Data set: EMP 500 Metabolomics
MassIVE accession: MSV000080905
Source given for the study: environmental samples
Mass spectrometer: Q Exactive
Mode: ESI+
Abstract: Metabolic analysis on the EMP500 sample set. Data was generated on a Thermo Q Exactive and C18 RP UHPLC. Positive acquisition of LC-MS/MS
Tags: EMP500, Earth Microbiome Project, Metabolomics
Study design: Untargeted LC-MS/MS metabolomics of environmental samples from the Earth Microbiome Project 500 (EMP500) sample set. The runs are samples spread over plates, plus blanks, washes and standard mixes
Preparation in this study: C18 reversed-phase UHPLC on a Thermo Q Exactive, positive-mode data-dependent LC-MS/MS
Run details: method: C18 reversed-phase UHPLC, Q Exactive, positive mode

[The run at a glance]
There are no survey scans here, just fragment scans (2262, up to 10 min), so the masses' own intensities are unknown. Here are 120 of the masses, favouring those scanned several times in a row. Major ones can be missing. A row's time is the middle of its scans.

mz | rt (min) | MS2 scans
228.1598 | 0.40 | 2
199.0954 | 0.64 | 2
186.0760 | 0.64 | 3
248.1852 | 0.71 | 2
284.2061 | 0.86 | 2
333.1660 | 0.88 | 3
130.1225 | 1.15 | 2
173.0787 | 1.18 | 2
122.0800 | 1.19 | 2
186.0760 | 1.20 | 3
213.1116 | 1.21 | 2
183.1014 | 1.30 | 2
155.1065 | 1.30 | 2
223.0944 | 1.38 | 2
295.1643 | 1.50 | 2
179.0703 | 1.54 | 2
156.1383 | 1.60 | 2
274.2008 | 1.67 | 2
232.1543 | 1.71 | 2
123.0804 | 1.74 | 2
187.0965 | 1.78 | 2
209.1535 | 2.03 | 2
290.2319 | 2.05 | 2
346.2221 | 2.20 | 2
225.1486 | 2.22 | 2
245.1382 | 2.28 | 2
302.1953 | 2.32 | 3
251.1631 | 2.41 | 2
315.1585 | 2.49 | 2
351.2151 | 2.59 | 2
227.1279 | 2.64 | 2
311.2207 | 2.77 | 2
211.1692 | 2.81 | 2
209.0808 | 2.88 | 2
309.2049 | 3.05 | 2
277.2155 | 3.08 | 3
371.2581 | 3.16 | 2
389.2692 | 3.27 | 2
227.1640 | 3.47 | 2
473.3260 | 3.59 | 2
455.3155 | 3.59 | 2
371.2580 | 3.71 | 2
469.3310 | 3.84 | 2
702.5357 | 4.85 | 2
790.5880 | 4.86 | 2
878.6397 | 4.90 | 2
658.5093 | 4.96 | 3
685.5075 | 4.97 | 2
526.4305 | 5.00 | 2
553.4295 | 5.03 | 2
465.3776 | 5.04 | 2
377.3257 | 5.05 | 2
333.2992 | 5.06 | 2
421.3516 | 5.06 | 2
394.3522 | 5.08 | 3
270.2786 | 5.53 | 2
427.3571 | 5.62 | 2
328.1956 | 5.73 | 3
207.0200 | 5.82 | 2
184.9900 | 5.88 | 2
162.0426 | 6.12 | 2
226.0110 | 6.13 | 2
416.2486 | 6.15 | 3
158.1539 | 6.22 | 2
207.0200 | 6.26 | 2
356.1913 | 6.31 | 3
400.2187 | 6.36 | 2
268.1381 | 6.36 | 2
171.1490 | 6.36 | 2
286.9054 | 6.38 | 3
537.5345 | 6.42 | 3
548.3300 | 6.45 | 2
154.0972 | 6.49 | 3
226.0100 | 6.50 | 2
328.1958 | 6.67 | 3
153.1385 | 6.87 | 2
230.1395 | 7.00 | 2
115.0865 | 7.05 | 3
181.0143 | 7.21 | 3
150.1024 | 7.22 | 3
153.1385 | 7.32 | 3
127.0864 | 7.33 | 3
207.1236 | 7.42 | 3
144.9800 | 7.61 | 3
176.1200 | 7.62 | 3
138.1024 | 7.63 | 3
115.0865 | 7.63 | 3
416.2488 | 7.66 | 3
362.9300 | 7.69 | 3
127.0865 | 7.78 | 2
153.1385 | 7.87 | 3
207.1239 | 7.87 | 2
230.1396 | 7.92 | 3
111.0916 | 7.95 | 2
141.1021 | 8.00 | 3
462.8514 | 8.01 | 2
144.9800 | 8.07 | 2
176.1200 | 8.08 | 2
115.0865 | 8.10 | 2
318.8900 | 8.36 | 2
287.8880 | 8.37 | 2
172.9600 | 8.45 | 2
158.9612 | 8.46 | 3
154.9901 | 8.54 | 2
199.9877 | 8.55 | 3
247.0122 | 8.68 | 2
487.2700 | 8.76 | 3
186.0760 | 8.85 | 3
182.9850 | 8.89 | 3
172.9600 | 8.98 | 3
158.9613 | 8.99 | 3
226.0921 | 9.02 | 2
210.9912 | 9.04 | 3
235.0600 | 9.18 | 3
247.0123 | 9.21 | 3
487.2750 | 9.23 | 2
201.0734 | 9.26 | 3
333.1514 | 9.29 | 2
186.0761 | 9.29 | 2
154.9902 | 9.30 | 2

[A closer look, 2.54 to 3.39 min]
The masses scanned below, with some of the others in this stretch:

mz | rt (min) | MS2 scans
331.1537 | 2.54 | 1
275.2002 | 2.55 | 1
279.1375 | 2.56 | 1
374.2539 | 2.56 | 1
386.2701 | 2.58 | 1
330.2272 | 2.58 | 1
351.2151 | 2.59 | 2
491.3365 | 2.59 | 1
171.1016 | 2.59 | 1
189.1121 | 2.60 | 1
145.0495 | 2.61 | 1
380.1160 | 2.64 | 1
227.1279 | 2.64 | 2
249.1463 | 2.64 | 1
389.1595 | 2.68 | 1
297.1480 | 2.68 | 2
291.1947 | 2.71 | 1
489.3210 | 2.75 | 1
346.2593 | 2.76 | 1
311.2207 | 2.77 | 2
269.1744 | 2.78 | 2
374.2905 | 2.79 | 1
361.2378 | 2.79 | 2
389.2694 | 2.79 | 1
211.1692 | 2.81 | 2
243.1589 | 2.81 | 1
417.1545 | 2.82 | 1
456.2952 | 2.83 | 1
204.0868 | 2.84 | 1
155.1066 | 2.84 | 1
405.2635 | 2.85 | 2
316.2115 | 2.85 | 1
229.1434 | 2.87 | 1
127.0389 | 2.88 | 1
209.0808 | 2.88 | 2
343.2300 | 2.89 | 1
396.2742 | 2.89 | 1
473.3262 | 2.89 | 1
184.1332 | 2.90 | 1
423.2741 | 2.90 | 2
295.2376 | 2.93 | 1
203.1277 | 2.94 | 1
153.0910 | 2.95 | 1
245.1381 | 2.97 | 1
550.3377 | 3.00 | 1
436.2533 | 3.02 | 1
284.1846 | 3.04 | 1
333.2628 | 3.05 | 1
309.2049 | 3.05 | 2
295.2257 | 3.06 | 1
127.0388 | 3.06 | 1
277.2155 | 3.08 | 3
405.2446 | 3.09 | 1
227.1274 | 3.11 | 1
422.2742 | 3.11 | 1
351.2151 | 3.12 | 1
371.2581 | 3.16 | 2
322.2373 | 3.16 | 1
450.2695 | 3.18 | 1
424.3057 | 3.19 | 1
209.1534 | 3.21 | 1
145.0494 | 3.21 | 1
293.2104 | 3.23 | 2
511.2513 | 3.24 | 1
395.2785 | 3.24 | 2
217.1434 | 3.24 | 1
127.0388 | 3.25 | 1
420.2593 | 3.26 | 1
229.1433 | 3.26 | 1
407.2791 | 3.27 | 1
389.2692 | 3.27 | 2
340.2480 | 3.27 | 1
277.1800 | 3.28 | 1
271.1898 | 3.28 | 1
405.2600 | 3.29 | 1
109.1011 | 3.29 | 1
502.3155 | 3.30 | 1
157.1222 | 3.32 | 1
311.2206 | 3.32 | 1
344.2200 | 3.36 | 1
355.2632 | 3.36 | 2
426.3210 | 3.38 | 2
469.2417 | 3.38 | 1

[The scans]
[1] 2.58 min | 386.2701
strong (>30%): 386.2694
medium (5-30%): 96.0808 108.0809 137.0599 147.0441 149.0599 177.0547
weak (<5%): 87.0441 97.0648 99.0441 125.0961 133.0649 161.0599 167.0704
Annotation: Small ions: 125.0961 C8H13O+, 108.0809 C7H10N+, 99.0441 C5H7O2+, 97.0648 C6H9O+, 96.0808 C6H10N+, 87.0441 C4H7O2+. Tentative formulas, best first: C24H36NO3+, score 0.43.

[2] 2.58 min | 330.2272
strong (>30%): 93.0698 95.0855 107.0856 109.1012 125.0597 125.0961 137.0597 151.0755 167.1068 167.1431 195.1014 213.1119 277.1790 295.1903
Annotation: Ion C17H32NO5+, likely [M+NH4]+ of C17H28O5; structure open.
Peaks:
- 93.0698 C7H9+
- 95.0855 C7H11+
- 107.0856 C8H11+
- 109.1012 C8H13+
- 125.0597 C7H9O2+
- 125.0961 C8H13O+
- 137.0597 C8H9O2+
- 151.0755 C9H11O2+
- 167.1068 C10H15O2+
- 167.1431 C11H19O+
- 213.1119 C11H17O4+
- 277.1790 C17H25O3+
- 295.1903 C17H27O4+

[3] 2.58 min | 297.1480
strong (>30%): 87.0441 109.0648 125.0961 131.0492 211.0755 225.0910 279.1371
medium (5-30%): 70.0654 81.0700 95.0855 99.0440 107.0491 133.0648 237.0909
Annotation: Precursor ion composition C19H21O3+; no structure assigned.
Peaks:
- 81.0700 C6H9+
- 87.0441 C4H7O2+
- 95.0855 C7H11+
- 99.0440 C5H7O2+
- 107.0491 C7H7O+
- 109.0648 C7H9O+
- 125.0961 C8H13O+
- 131.0492 C9H7O+
- 133.0648 C9H9O+
- 211.0755 C14H11O2+
- 225.0910 C15H13O2+
- 237.0909 C16H13O2+
- 279.1371 C19H19O2+

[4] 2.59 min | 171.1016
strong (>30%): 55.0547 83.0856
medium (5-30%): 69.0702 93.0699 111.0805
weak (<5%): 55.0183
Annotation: Ion formula C9H15O3+; adduct and structure open.
Peaks:
- 55.0183 C3H3O+
- 55.0547 C4H7+
- 69.0702 C5H9+
- 83.0856 C6H11+
- 93.0699 C7H9+
- 111.0805 C7H11O+

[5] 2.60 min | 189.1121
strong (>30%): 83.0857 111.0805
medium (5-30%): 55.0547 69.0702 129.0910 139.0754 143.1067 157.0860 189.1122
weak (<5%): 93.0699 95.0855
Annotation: Ion formula C9H17O4+; adduct and structure open.
Peaks:
- 55.0547 C4H7+
- 69.0702 C5H9+
- 83.0857 C6H11+
- 93.0699 C7H9+
- 95.0855 C7H11+
- 111.0805 C7H11O+
- 129.0910 C7H13O2+
- 139.0754 C8H11O2+
- 143.1067 C8H15O2+
- 157.0860 C8H13O3+
- 189.1122 precursor

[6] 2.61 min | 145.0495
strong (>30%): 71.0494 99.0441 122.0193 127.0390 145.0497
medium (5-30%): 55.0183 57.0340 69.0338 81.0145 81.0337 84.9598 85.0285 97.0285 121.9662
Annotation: Best ion formula, uncertain: C6H9O4+.
Peaks:
- 55.0183 C3H3O+
- 57.0340 C3H5O+
- 69.0338 C4H5O+
- 71.0494 C4H7O+
- 81.0337 C5H5O+
- 85.0285 C4H5O2+
- 97.0285 C5H5O2+
- 99.0441 C5H7O2+
- 127.0390 C6H7O3+
- 145.0497 precursor

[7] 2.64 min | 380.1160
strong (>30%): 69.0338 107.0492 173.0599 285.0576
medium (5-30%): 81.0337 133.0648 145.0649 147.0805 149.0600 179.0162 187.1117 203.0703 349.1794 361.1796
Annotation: Best ion formula, uncertain: C18H22NO6S+.
Peaks:
- 69.0338 C4H5O+
- 81.0337 C5H5O+
- 107.0492 C7H7O+
- 133.0648 C9H9O+
- 145.0649 C10H9O+
- 147.0805 C10H11O+
- 149.0600 C9H9O2+
- 173.0599 C11H9O2+
- 179.0162 C9H7O2S+
- 187.1117 C13H15O+
- 203.0703 C12H11O3+
- 285.0576 C16H13O3S+

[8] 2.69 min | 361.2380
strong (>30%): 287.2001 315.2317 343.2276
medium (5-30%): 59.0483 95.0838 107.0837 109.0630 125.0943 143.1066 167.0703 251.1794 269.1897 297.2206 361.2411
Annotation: Ion C22H33O4+, likely [M+H]+ of C22H32O4; structure open.
Candidates for C22H32O4 [M+H]+, with the chance of each:
- 0.38 9alpha-hydroxy-3-oxo-23,24-bisnorchol-4-en-22-oate, CC(C(=O)O)C1CCC2C3CCC4=CC(=O)CCC4(C)C3(O)CCC12C
- 0.17 CC(C(=O)O)C1CCC2C3CCC4CC5CCC4(C)C3(O5)C(=O)CC12C
- 0.05 CC(C(=O)O)C1CCC2C3CCC4CC(=O)CCC4(C)C3C(=O)CC12C
- 0.40 something else
Peaks:
- 59.0483 C3H7O+
- 143.1066 C8H15O2+
- 167.0703 C9H11O3+
- 251.1794 C19H23+
- 269.1897 C19H25O+
- 287.2001 C19H27O2+
- 297.2206 C21H29O+
- 315.2317 C21H31O2+
- 343.2276 C22H31O3+
- 361.2411 precursor

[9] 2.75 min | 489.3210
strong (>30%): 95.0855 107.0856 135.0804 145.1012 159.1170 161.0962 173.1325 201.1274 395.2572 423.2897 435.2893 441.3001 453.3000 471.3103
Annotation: Ion formula C29H45O6+; adduct and structure open.
Peaks:
- 95.0855 C7H11+
- 107.0856 C8H11+
- 135.0804 C9H11O+
- 145.1012 C11H13+
- 159.1170 C12H15+
- 161.0962 C11H13O+
- 173.1325 C13H17+
- 201.1274 C14H17O+
- 395.2572 C26H35O3+
- 423.2897 C28H39O3+
- 435.2893 C29H39O3+
- 441.3001 C28H41O4+
- 453.3000 C29H41O4+
- 471.3103 C29H43O5+

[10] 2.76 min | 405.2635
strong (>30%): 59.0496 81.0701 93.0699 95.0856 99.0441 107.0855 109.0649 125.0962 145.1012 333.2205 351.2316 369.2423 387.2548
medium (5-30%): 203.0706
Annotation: Ion C24H37O5+, likely [M+H]+ of C24H36O5; structure open.
Candidates for C24H36O5 [M+H]+, with the chance of each:
- 0.07 CC(CCC(=O)O)C1CCC2C3C(=CC(O)C12C)C1(C)CCC(O)=CC1CC3O
- 0.05 2beta,3beta-Dihydroxy-6-oxo-5alpha-chol-7-en-24-oic acid, CC(CCC(=O)O)C1CCC2C3=CC(=O)C4CC(O)C(O)CC4(C)C3CCC21C
- 0.88 something else
Peaks:
- 59.0496 C3H7O+
- 81.0701 C6H9+
- 93.0699 C7H9+
- 95.0856 C7H11+
- 99.0441 C5H7O2+
- 107.0855 C8H11+
- 109.0649 C7H9O+
- 125.0962 C8H13O+
- 145.1012 C11H13+
- 203.0706 C12H11O3+
- 333.2205 C24H29O+
- 351.2316 C24H31O2+
- 369.2423 C24H33O3+

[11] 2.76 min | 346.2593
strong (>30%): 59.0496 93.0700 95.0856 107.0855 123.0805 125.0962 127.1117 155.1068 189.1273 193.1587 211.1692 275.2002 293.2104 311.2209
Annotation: Best ion formula, uncertain: C18H36NO5+.
Peaks:
- 59.0496 C3H7O+
- 93.0700 C7H9+
- 95.0856 C7H11+
- 107.0855 C8H11+
- 123.0805 C8H11O+
- 125.0962 C8H13O+
- 127.1117 C8H15O+
- 155.1068 C9H15O2+
- 189.1273 C13H17O+
- 211.1692 C13H23O2+
- 275.2002 C18H27O2+
- 293.2104 C18H29O3+
- 311.2209 C18H31O4+

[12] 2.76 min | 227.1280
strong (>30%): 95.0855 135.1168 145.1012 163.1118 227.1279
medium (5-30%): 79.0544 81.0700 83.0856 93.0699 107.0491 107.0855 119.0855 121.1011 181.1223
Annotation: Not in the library, but it fragments like Dodecanedioic acid (O=C(O)CCCCCCCCCCC(=O)O) offset by -4.0313 = -H4. Likely C12H18O4, observed as [M+H]+. Treat the relationship as a lead only.
Peaks:
- 79.0544 C6H7+
- 81.0700 C6H9+
- 83.0856 C6H11+
- 93.0699 C7H9+
- 95.0855 C7H11+
- 107.0491 C7H7O+
- 107.0855 C8H11+
- 119.0855 C9H11+
- 121.1011 C9H13+
- 135.1168 C10H15+
- 145.1012 C11H13+
- 163.1118 C11H15O+
- 181.1223 C11H17O2+
- 227.1279 precursor

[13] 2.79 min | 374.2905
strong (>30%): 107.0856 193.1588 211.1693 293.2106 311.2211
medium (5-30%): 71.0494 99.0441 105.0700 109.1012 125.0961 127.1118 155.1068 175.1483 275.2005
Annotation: Best ion formula, uncertain: C20H40NO5+. This scan alone may not settle the call.
Peaks:
- 71.0494 C4H7O+
- 99.0441 C5H7O2+
- 105.0700 C8H9+
- 107.0856 C8H11+
- 109.1012 C8H13+
- 125.0961 C8H13O+
- 127.1118 C8H15O+
- 155.1068 C9H15O2+
- 175.1483 C13H19+
- 193.1588 C13H21O+
- 211.1693 C13H23O2+
- 275.2005 C18H27O2+
- 293.2106 C18H29O3+
- 311.2211 C18H31O4+

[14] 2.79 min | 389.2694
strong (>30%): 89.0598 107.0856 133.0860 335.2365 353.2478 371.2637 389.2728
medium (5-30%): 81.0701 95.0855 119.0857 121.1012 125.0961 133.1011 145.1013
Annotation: Ion formula C24H37O4+; adduct and structure open. Likely class: Steroids and steroid derivatives.
Peaks:
- 81.0701 C6H9+
- 95.0855 C7H11+
- 107.0856 C8H11+
- 119.0857 C9H11+
- 121.1012 C9H13+
- 125.0961 C8H13O+
- 133.1011 C10H13+
- 145.1013 C11H13+
- 335.2365 C24H31O+
- 353.2478 C24H33O2+
- 389.2728 precursor

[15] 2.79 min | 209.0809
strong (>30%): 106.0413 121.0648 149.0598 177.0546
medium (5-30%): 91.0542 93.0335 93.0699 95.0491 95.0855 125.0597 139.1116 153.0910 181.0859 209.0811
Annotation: Ion formula C11H13O4+; adduct and structure open.
Peaks:
- 91.0542 C7H7+
- 93.0335 C6H5O+
- 93.0699 C7H9+
- 95.0491 C6H7O+
- 95.0855 C7H11+
- 106.0413 C7H6O+•
- 121.0648 C8H9O+
- 125.0597 C7H9O2+
- 149.0598 C9H9O2+
- 153.0910 C9H13O2+
- 177.0546 C10H9O3+
- 181.0859 C10H13O3+
- 209.0811 precursor

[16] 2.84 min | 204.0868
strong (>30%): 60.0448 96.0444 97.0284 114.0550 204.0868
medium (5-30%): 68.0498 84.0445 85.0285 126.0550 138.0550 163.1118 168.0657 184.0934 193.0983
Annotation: Ion formula C8H14NO5+; adduct and structure open. Likely class: Organooxygen compounds.
Peaks:
- 60.0448 C2H6NO+
- 68.0498 C4H6N+
- 84.0445 C4H6NO+
- 85.0285 C4H5O2+
- 96.0444 C5H6NO+
- 97.0284 C5H5O2+
- 114.0550 C5H8NO2+
- 126.0550 C6H8NO2+
- 138.0550 C7H8NO2+
- 168.0657 C8H10NO3+
- 204.0868 precursor

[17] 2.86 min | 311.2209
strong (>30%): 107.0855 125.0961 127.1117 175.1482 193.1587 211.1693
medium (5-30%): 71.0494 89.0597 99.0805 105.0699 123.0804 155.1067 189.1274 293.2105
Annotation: Ion formula C18H31O4+; adduct and structure open.
Peaks:
- 71.0494 C4H7O+
- 99.0805 C6H11O+
- 105.0699 C8H9+
- 107.0855 C8H11+
- 123.0804 C8H11O+
- 125.0961 C8H13O+
- 127.1117 C8H15O+
- 155.1067 C9H15O2+
- 175.1482 C13H19+
- 193.1587 C13H21O+
- 211.1693 C13H23O2+
- 293.2105 C18H29O3+

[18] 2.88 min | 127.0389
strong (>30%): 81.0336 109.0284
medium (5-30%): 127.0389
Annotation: Ion formula C6H7O3+; adduct and structure open.
Peaks:
- 81.0336 C5H5O+
- 109.0284 C6H5O2+
- 127.0389 precursor

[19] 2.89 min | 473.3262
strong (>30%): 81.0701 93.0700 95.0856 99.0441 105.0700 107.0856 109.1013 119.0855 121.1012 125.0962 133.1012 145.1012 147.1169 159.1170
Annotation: Level 3: related to the [M+H-H2O]+ ion of alisol A 24-acetate, CC(=O)OC(C(O)CC(C)C1=C2CC(O)C3C4(C)CCC(=O)C(C)(C)C4CCC3(C)C2(C)CC1)C(C)(C)O, with -C3H6 (-42.0470 Da). Ion formula C29H45O5+. The formula is firmer than the structure.
Peaks:
- 81.0701 C6H9+
- 93.0700 C7H9+
- 95.0856 C7H11+
- 99.0441 C5H7O2+
- 105.0700 C8H9+
- 107.0856 C8H11+
- 109.1013 C8H13+
- 119.0855 C9H11+
- 121.1012 C9H13+
- 125.0962 C8H13O+
- 133.1012 C10H13+
- 145.1012 C11H13+
- 147.1169 C11H15+
- 159.1170 C12H15+

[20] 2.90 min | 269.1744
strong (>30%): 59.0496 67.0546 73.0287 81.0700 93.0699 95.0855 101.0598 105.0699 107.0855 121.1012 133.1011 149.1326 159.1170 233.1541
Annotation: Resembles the [M+H-H2O]+ spectrum of FA 18:2;O3 (m/z 311.2217); the precursor differs by -C3H6. Ion formula C15H25O4+. The formula is firmer than the structure.
Peaks:
- 67.0546 C5H7+
- 81.0700 C6H9+
- 93.0699 C7H9+
- 95.0855 C7H11+
- 105.0699 C8H9+
- 107.0855 C8H11+
- 121.1012 C9H13+
- 133.1011 C10H13+
- 149.1326 C11H17+
- 159.1170 C12H15+
- 233.1541 C15H21O2+

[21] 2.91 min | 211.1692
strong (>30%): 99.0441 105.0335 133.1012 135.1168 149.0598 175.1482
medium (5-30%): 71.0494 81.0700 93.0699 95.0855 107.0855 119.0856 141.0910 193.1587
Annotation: Ion C13H23O2+, likely [M+H]+ of C13H22O2; structure open.
Peaks:
- 71.0494 C4H7O+
- 81.0700 C6H9+
- 93.0699 C7H9+
- 95.0855 C7H11+
- 99.0441 C5H7O2+
- 107.0855 C8H11+
- 133.1012 C10H13+
- 135.1168 C10H15+
- 141.0910 C8H13O2+
- 175.1482 C13H19+
- 193.1587 C13H21O+

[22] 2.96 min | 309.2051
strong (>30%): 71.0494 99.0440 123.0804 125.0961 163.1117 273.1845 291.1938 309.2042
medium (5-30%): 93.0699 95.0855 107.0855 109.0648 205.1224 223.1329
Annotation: Ion formula C18H29O4+; adduct and structure open.
Peaks:
- 71.0494 C4H7O+
- 93.0699 C7H9+
- 95.0855 C7H11+
- 99.0440 C5H7O2+
- 107.0855 C8H11+
- 109.0648 C7H9O+
- 123.0804 C8H11O+
- 125.0961 C8H13O+
- 163.1117 C11H15O+
- 205.1224 C13H17O2+
- 223.1329 C13H19O3+
- 273.1845 C18H25O2+
- 309.2042 precursor

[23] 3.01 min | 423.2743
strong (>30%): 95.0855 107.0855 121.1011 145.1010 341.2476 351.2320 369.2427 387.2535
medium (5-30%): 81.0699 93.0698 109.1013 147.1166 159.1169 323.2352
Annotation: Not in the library, but it fragments like 12-Ketolithocholic acid (CC(CCC(=O)O)C1CCC2C3CCC4CC(O)CCC4(C)C3CC(=O)C12C) offset by +31.9898 = +O2. That gives C24H38O6 ([M+H]+). The formula is firmer than the structure.
Peaks:
- 81.0699 C6H9+
- 93.0698 C7H9+
- 95.0855 C7H11+
- 107.0855 C8H11+
- 109.1013 C8H13+
- 121.1011 C9H13+
- 145.1010 C11H13+
- 147.1166 C11H15+
- 159.1169 C12H15+
- 341.2476 C23H33O2+
- 351.2320 C24H31O2+
- 369.2427 C24H33O3+
- 387.2535 C24H35O4+

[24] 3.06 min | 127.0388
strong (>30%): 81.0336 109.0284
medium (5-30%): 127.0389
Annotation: Ion formula C6H7O3+; adduct and structure open.
Peaks:
- 81.0336 C5H5O+
- 109.0284 C6H5O2+
- 127.0389 precursor

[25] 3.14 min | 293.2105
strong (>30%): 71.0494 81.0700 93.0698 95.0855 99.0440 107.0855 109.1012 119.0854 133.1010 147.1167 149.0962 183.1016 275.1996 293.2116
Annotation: Ion formula C18H29O3+; adduct and structure open. Likely class: Fatty Acyls.
Peaks:
- 71.0494 C4H7O+
- 81.0700 C6H9+
- 93.0698 C7H9+
- 95.0855 C7H11+
- 99.0440 C5H7O2+
- 107.0855 C8H11+
- 109.1012 C8H13+
- 119.0854 C9H11+
- 133.1010 C10H13+
- 147.1167 C11H15+
- 149.0962 C10H13O+
- 183.1016 C10H15O3+
- 275.1996 C18H27O2+
- 293.2116 precursor

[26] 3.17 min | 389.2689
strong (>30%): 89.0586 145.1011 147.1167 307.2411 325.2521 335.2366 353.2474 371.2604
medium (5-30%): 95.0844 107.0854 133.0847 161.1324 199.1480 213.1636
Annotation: Ion formula C24H37O4+; adduct and structure open. Likely class: Steroids and steroid derivatives. May be an in-source fragment.
Peaks:
- 107.0854 C8H11+
- 145.1011 C11H13+
- 147.1167 C11H15+
- 161.1324 C12H17+
- 199.1480 C15H19+
- 213.1636 C16H21+
- 307.2411 C23H31+
- 325.2521 C23H33O+
- 335.2366 C24H31O+
- 353.2474 C24H33O2+

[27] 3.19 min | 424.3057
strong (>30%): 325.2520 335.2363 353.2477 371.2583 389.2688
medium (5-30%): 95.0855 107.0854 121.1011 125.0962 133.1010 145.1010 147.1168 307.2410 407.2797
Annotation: [M+NH4]+ of C24H38O5; probably 3-alpha-7-beta-12-keto, CC(CCC(=O)O)C1CCC2C3C(O)CC4CC(O)CCC4(C)C3CC(=O)C12C or a near isomer. Likely class: Steroids and steroid derivatives.
Candidates for C24H38O5 [M+NH4]+, with the chance of each:
- 0.45 3-alpha-7-beta-12-keto, CC(CCC(=O)O)C1CCC2C3C(O)CC4CC(O)CCC4(C)C3CC(=O)C12C
- 0.05 CC(CCC(=O)O)C1CCC2C3C(=O)C(O)C4CC(O)CCC4(C)C3CCC12C
- 0.04 3alpha,12beta-Dihydroxy-11-oxo-5beta-cholan-24-oic Acid, CC(CCC(=O)O)C1CCC2C3CCC4CC(O)CCC4(C)C3C(=O)C(O)C12C
- 0.03 CC(CCC(=O)O)C1CCC2C3OC(=O)CC4CC(O)CCC4(C)C3CCC12C
- 0.03 CC(CCC(=O)O)C1CC(=O)C2C3CCC4CC(O)CCC4(C)C3CC(O)C12C
- 0.40 something else
Peaks:
- 95.0855 C7H11+
- 107.0854 C8H11+
- 121.1011 C9H13+
- 125.0962 C8H13O+
- 133.1010 C10H13+
- 145.1010 C11H13+
- 147.1168 C11H15+
- 307.2410 C23H31+
- 325.2520 C23H33O+
- 335.2363 C24H31O+
- 353.2477 C24H33O2+
- 371.2583 C24H35O3+
- 389.2688 C24H37O4+
- 407.2797 C24H39O5+

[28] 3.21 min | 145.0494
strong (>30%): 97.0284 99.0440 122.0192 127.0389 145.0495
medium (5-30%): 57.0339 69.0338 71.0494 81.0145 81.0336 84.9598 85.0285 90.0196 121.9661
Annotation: Ion formula C6H9O4+; adduct and structure open.
Peaks:
- 57.0339 C3H5O+
- 69.0338 C4H5O+
- 71.0494 C4H7O+
- 81.0336 C5H5O+
- 85.0285 C4H5O2+
- 97.0284 C5H5O2+
- 99.0440 C5H7O2+
- 127.0389 C6H7O3+
- 145.0495 precursor

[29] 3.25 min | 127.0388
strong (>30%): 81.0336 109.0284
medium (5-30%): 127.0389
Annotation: Ion formula C6H7O3+; adduct and structure open.
Peaks:
- 81.0336 C5H5O+
- 109.0284 C6H5O2+
- 127.0389 precursor

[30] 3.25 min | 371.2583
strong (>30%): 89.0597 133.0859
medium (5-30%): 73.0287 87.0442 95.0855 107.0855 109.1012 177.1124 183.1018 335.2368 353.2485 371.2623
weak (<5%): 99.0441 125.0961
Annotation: Ion formula C24H35O3+; adduct and structure open. This ion alone may not settle the call.
Peaks:
- 73.0287 C3H5O2+
- 87.0442 C4H7O2+
- 95.0855 C7H11+
- 99.0441 C5H7O2+
- 107.0855 C8H11+
- 109.1012 C8H13+
- 125.0961 C8H13O+
- 183.1018 C10H15O3+
- 335.2368 C24H31O+
- 353.2485 C24H33O2+
- 371.2623 precursor

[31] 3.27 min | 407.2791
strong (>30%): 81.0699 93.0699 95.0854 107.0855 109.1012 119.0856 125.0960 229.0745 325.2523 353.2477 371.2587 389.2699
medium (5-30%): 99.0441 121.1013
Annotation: Comes out with scan 27, and together they fit one molecule, C24H38O5, as [M+NH4]+ there and [M+H]+ here. So this ion is probably C24H39O5+.
Candidates for C24H38O5 [M+H]+, with the chance of each:
- 0.07 CC1CCCC2CC(CO)C(C)CC23OC(=O)C2(C)C(=O)C(C)C(OC23)C(C)C1
- 0.04 CC(CCC(=O)O)C1CCC2C3C(=O)C(O)C4CC(O)CCC4(C)C3CCC12C
- 0.89 something else
Peaks:
- 81.0699 C6H9+
- 93.0699 C7H9+
- 95.0854 C7H11+
- 99.0441 C5H7O2+
- 107.0855 C8H11+
- 109.1012 C8H13+
- 119.0856 C9H11+
- 121.1013 C9H13+
- 125.0960 C8H13O+
- 325.2523 C23H33O+
- 353.2477 C24H33O2+
- 371.2587 C24H35O3+
- 389.2699 C24H37O4+

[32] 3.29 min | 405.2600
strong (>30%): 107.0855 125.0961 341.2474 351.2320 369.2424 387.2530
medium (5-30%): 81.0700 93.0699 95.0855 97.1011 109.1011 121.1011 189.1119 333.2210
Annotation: Best ion formula, uncertain: C22H38NaO5+. This ion alone may not settle the call.
Peaks:
- 81.0700 C6H9+
- 93.0699 C7H9+
- 95.0855 C7H11+
- 97.1011 C7H13+
- 107.0855 C8H11+
- 109.1011 C8H13+
- 121.1011 C9H13+
- 125.0961 C8H13O+
- 189.1119 C9H17O4+

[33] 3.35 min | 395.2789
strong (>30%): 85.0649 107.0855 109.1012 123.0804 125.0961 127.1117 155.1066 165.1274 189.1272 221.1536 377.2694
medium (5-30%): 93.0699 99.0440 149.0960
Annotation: Ion formula C23H39O5+; adduct and structure open.
Peaks:
- 85.0649 C5H9O+
- 93.0699 C7H9+
- 99.0440 C5H7O2+
- 107.0855 C8H11+
- 109.1012 C8H13+
- 123.0804 C8H11O+
- 125.0961 C8H13O+
- 127.1117 C8H15O+
- 149.0960 C10H13O+
- 155.1066 C9H15O2+
- 165.1274 C11H17O+
- 189.1272 C13H17O+
- 221.1536 C14H21O2+
- 377.2694 C23H37O4+

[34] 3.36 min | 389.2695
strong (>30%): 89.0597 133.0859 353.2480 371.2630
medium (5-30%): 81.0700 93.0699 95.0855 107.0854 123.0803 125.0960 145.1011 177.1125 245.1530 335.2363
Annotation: Appears at about the same time as scan 27, and together they fit one molecule, C24H38O5, as [M+NH4]+ there and [M+H-H2O]+ here. That would make the ion C24H37O4+.
Peaks:
- 81.0700 C6H9+
- 93.0699 C7H9+
- 95.0855 C7H11+
- 107.0854 C8H11+
- 123.0803 C8H11O+
- 125.0960 C8H13O+
- 145.1011 C11H13+
- 245.1530 C16H21O2+
- 335.2363 C24H31O+
- 353.2480 C24H33O2+

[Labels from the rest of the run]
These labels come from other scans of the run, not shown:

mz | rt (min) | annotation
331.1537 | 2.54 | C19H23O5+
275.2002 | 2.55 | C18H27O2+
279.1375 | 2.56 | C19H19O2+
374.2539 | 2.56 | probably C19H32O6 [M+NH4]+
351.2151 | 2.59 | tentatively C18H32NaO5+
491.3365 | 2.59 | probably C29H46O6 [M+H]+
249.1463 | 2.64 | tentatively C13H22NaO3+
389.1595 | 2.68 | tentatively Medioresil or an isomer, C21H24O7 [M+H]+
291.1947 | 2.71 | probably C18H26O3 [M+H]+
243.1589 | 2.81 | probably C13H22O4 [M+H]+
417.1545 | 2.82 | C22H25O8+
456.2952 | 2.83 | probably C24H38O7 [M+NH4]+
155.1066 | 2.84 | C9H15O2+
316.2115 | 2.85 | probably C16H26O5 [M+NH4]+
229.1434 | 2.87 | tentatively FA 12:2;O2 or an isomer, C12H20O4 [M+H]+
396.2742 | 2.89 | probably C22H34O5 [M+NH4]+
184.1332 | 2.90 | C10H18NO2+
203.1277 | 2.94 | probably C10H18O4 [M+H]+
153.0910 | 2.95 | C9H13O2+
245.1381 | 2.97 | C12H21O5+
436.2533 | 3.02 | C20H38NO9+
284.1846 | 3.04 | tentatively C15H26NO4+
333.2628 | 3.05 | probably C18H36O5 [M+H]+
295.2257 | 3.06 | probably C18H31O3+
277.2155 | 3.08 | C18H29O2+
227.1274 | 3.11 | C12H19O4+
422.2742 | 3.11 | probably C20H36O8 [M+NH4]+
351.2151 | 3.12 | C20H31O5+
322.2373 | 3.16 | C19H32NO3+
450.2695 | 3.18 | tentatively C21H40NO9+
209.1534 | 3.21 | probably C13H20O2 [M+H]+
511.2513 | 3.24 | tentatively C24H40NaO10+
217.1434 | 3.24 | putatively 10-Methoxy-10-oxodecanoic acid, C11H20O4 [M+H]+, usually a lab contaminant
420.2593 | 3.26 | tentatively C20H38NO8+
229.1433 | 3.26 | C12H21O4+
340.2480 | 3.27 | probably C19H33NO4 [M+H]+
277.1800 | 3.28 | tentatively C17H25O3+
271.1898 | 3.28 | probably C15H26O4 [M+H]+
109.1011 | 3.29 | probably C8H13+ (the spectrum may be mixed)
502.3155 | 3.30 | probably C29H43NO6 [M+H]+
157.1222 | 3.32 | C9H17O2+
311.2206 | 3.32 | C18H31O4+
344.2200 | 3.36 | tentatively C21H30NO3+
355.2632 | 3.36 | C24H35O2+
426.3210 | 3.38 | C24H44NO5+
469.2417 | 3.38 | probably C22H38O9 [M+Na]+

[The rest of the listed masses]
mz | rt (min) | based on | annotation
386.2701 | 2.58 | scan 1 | unassigned
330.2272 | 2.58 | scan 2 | probably C17H28O5 [M+NH4]+
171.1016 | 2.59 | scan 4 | C9H15O3+
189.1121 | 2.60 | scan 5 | C9H17O4+
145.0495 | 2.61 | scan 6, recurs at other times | tentatively C6H9O4+ (perhaps background, or a peak's tail)
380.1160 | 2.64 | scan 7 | tentatively C18H22NO6S+
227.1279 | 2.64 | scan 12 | probably C12H18O4 [M+H]+
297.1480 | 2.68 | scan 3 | C19H21O3+
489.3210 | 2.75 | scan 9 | C29H45O6+
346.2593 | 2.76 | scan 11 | tentatively C18H36NO5+
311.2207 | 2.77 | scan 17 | C18H31O4+
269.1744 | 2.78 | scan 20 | C15H25O4+
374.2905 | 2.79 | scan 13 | tentatively C20H40NO5+
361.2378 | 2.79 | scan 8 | probably C22H32O4 [M+H]+
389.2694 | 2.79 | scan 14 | C24H37O4+
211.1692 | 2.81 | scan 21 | probably C13H22O2 [M+H]+
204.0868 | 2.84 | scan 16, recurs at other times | C8H14NO5+ (perhaps background, or a peak's tail)
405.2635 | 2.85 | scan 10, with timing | probably [M+H-H2O]+ of the molecule that gives 423.2741 (C24H38O6)
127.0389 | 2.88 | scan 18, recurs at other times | C6H7O3+ (perhaps background, or a peak's tail)
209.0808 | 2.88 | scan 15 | C11H13O4+
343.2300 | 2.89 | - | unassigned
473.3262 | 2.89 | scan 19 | C29H45O5+
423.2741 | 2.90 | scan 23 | probably C24H38O6 [M+H]+
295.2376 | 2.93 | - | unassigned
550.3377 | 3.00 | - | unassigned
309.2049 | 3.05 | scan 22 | C18H29O4+
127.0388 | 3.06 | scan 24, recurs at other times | C6H7O3+ (perhaps background, or a peak's tail)
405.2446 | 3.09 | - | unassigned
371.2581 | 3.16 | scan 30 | probably C24H35O3+
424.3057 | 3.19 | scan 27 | likely 3-alpha-7-beta-12-keto or an isomer, C24H38O5 [M+NH4]+
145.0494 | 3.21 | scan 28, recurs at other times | C6H9O4+ (perhaps background, or a peak's tail)
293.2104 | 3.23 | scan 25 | C18H29O3+
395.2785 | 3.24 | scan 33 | C23H39O5+
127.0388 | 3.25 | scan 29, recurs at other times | C6H7O3+ (perhaps background, or a peak's tail)
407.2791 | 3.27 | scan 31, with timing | probably [M+H]+ of the molecule that gives 424.3057 (likely 3-alpha-7-beta-12-keto or an isomer)
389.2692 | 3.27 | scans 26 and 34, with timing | probably [M+H-H2O]+ of the molecule that gives 424.3057 (likely 3-alpha-7-beta-12-keto or an isomer)
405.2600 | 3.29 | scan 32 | tentatively C22H38NaO5+

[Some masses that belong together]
- At 2.90 min, 2 masses probably come from one molecule, C24H38O6: 423.2741 [M+H]+ and 405.2635 [M+H-H2O]+.
- At 3.19 min, 3 masses probably come from one molecule, likely 3-alpha-7-beta-12-keto or an isomer (C24H38O5): 424.3057 [M+NH4]+, 407.2791 [M+H]+ and 389.2692 [M+H-H2O]+.